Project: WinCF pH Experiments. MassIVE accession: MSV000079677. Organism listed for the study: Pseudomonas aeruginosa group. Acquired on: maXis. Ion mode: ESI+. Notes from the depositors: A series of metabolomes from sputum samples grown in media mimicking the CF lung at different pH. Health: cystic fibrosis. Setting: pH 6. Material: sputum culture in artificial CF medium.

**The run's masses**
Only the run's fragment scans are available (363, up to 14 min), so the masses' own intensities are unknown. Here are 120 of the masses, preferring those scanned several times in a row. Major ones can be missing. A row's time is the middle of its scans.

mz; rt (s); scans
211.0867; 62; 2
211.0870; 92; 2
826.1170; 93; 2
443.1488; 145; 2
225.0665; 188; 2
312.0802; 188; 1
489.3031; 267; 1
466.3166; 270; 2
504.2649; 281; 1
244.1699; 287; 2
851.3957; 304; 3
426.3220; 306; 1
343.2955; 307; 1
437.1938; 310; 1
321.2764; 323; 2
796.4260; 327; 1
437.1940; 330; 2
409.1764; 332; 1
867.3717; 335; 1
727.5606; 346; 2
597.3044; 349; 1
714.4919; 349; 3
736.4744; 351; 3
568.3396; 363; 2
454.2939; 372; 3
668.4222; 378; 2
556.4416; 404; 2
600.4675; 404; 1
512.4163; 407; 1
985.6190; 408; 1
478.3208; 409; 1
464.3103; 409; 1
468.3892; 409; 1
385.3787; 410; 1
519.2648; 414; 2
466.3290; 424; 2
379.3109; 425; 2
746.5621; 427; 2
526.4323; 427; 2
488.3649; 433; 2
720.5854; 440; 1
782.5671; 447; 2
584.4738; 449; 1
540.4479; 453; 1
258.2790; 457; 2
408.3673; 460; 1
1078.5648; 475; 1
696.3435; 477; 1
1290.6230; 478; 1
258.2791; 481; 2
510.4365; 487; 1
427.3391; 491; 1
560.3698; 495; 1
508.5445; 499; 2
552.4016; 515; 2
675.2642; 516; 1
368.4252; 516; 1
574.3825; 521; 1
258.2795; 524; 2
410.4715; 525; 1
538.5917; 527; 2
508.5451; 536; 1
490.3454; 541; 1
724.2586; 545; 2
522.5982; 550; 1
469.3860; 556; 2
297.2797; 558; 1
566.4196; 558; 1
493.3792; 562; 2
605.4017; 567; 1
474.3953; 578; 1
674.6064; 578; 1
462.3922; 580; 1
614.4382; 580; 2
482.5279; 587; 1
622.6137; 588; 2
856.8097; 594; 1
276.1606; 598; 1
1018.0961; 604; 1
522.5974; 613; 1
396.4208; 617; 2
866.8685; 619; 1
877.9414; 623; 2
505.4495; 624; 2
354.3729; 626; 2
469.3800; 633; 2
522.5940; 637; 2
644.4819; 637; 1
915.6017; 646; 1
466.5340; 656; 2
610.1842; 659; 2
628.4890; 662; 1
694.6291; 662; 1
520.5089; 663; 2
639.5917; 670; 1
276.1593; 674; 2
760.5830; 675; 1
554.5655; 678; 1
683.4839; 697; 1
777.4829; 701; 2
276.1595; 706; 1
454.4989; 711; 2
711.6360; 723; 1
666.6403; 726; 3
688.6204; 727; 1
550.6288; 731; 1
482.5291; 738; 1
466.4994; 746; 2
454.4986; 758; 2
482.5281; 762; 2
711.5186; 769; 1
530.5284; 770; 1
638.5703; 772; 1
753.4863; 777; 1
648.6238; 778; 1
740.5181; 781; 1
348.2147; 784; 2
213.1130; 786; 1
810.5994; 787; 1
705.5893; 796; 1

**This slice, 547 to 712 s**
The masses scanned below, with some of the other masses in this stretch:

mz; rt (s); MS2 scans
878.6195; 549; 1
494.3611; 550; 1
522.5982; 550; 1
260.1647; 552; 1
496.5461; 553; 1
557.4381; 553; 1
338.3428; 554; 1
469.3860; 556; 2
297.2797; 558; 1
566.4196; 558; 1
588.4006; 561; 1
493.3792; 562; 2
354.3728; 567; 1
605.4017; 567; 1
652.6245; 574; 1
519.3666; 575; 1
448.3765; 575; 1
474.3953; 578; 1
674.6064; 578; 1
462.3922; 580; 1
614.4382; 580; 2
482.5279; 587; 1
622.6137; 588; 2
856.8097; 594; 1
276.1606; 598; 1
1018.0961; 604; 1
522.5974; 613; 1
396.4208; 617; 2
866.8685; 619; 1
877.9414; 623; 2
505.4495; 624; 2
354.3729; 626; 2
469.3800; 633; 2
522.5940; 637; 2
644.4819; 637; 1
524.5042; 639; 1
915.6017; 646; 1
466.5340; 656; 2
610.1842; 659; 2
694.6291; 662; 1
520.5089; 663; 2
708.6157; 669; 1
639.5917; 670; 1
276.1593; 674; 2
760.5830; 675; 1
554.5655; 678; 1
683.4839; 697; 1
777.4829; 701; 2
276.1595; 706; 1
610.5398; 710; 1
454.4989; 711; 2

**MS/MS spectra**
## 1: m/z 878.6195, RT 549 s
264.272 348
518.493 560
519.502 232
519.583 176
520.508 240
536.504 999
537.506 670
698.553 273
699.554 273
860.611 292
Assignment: Ion formula probably C46H88NO14+. The call may need more than this one scan.
Fragment ions:
  m/z 860.611 C46H86NO13+ loss of H2O
  m/z 699.554 C44H75O6+
  m/z 698.553 C40H76NO8+
  m/z 536.504 C34H66NO3+
  m/z 520.508 C34H66NO2+
  m/z 519.583 C37H75+
  m/z 518.493 C34H64NO2+

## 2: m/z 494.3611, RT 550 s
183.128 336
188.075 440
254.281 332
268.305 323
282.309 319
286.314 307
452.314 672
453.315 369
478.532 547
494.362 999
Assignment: Ion formula probably C30H49NNaO3+. Another ion of the same compound would help confirm this. Some main peaks are unassigned, so the spectrum may be mixed.

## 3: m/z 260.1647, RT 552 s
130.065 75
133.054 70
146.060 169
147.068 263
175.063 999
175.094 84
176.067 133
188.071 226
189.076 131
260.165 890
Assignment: Likely formula C16H21NO2 ([M+H]+, ion C16H22NO2+). This scan alone may not settle the call.
Ranked candidates for C16H21NO2 [M+H]+:
  0.17 2-heptyl-3-hydroxy-4(1H)-Quinolone, CCCCCCCc1nc2ccccc2c(O)c1O
  0.83 none of these
Fragment ions:
  m/z 260.165 precursor
  m/z 188.071 C11H10NO2+ loss of C5H12
  m/z 175.063 C10H9NO2+•
  m/z 147.068 C9H9NO+•
  m/z 146.060 C9H8NO+
  m/z 130.065 C9H8N+

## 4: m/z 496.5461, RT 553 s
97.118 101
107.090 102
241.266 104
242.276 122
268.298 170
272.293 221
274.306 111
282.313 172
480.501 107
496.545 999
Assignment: Ion formula probably C33H70NO+.

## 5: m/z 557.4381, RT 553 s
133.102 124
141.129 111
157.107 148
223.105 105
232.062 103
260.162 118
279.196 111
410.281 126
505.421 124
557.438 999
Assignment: Ion formula probably C30H62NaO7+. Another ion of the same compound would help confirm this.

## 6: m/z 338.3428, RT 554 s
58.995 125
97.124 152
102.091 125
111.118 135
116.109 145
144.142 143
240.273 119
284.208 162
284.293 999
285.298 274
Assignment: Ion formula probably C22H44NO+. Some main peaks are unassigned, so the spectrum may be mixed.

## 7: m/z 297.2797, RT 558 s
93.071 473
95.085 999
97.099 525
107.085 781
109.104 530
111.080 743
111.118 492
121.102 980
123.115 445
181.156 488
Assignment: Composition C19H37O2+; not identified further. Some main peaks are unassigned, so the spectrum may be mixed.

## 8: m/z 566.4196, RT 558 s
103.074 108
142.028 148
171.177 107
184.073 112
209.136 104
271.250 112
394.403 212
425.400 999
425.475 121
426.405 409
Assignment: Ion formula probably C29H61NO7P+. Class: Glycerophospholipids.
Fragment ions:
  m/z 425.400 C27H53O3+
  m/z 394.403 C26H52NO+
  m/z 184.073 C5H15NO4P+

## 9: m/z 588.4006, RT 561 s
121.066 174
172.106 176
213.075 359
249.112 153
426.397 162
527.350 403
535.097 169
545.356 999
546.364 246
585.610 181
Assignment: A weak lead: PE O-24:0, C29H60NO7P, [M+Na]+. This scan alone may not settle the call.
Fragment ions:
  m/z 545.356 C27H55NaO7P+ loss of C2H5N
  m/z 527.350 C27H53NaO6P+ loss of C2H7NO
  m/z 249.112 C14H17O4+
  m/z 121.066 C8H9O+

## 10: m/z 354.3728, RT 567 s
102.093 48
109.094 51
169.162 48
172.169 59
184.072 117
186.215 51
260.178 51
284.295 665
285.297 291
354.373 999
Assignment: Likely formula C23H47NO ([M+H]+, ion C23H48NO+). Class: Fatty Acyls.
Ranked candidates for C23H47NO [M+H]+:
  0.05 amylamine-C18:0, CCCCCCCCCCCCCCCCCC(=O)NCCCCC
  0.05 N-(3-methylbutyl)octadecanamide, CCCCCCCCCCCCCCCCCC(=O)NCCC(C)C
  0.90 none of these
Fragment ions:
  m/z 354.373 precursor
  m/z 284.295 C18H38NO+ loss of C5H10
  m/z 172.169 C10H22NO+

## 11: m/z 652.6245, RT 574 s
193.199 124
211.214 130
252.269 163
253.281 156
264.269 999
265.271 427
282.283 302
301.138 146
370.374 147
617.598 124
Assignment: Probably Cer 41:1;O3, C41H81NO4, as [M+H]+. Some main peaks are unassigned, so the spectrum may be mixed.

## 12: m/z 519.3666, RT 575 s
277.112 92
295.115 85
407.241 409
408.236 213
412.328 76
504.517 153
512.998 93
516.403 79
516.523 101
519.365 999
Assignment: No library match. No formula scored well.

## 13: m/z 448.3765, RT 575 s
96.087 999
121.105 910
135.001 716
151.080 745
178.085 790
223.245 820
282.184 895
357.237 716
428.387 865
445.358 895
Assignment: Ion formula probably C26H51NNaO3+. Another ion of the same compound would help confirm this. Some main peaks are unassigned, so the spectrum may be mixed.

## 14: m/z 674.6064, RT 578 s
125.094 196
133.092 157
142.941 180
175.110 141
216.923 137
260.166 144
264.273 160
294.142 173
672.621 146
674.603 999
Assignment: Elutes with scan 11, and together they fit one molecule, C41H81NO4, as [M+H]+ there and [M+Na]+ here. So this ion is probably C41H81NNaO4+.

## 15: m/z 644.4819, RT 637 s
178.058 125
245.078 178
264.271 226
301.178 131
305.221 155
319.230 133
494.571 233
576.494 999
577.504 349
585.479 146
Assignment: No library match. No formula scored well.

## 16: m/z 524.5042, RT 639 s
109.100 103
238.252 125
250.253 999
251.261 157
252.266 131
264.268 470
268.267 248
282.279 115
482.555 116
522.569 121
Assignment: Level 3: Cer 33:1;O2 | C33H65NO3 | [M+H]+.
Fragment ions:
  m/z 282.279 C18H36NO+
  m/z 264.268 C18H34N+
  m/z 250.253 C17H32N+
  m/z 238.252 C16H32N+
  m/z 109.100 C8H13+

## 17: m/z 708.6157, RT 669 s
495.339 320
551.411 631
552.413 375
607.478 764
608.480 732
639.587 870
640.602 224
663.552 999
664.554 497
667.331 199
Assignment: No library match. Tentative formulas, best first: C43H82NO6+, score 0.17.

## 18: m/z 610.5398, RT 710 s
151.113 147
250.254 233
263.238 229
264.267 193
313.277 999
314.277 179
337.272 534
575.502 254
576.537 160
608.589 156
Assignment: Composition C37H72NO5+; not identified further. Class: Glycerolipids.
Fragment ions:
  m/z 575.502 C37H67O4+ loss of H2O + NH3
  m/z 337.272 C21H37O3+
  m/z 313.277 C22H35N+•
  m/z 264.267 C18H34N+
  m/z 263.238 C18H31O+
  m/z 250.254 C17H32N+

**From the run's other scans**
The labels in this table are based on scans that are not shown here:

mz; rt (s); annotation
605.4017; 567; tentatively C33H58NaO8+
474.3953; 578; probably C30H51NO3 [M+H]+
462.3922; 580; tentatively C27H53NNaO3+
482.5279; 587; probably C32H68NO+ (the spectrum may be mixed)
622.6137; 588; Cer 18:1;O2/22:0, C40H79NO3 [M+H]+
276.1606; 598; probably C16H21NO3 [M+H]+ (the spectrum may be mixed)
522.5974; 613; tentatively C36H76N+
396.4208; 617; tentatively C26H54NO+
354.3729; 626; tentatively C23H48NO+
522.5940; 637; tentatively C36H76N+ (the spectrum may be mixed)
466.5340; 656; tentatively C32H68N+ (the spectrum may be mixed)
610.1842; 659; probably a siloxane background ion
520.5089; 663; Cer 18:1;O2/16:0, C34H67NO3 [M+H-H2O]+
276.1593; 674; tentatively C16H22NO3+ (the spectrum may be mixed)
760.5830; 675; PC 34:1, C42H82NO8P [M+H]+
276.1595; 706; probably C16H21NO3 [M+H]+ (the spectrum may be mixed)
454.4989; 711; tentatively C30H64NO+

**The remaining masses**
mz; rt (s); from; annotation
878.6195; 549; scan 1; tentatively C46H88NO14+
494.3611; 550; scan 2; tentatively C30H49NNaO3+ (the spectrum may be mixed)
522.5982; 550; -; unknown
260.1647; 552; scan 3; probably C16H21NO2 [M+H]+
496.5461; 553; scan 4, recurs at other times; tentatively C33H70NO+ (perhaps background, or a peak's tail)
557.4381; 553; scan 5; tentatively C30H62NaO7+
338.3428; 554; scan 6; tentatively C22H44NO+ (the spectrum may be mixed)
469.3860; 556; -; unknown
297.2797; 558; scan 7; probably C19H37O2+ (the spectrum may be mixed)
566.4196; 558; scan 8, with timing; probably [M+H]+ of the molecule that gives 588.4006 (tentatively PE O-24:0)
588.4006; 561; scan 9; tentatively PE O-24:0, C29H60NO7P [M+Na]+
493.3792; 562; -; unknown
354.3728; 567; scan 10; probably C23H47NO [M+H]+
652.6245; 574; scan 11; likely Cer 41:1;O3, C41H81NO4 [M+H]+ (the spectrum may be mixed)
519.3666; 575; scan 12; unknown
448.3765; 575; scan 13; tentatively C26H51NNaO3+ (the spectrum may be mixed)
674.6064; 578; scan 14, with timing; probably [M+Na]+ of the molecule that gives 652.6245 (likely Cer 41:1;O3)
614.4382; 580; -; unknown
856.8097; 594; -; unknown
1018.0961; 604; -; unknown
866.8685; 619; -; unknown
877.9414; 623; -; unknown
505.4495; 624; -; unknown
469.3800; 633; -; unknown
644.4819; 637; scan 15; unknown
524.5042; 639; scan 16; Cer 33:1;O2, C33H65NO3 [M+H]+
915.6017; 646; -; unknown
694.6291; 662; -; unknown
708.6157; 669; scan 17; unknown
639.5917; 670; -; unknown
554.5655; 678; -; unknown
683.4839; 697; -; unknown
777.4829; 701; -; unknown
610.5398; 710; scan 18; C37H72NO5+

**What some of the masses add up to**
- At 561 s, 2 masses probably come from one molecule, tentatively PE O-24:0 (C29H60NO7P): 588.4006 [M+Na]+ and 566.4196 [M+H]+.
- At 574 s, 2 masses probably come from one molecule, likely Cer 41:1;O3 (C41H81NO4): 652.6245 [M+H]+ and 674.6064 [M+Na]+.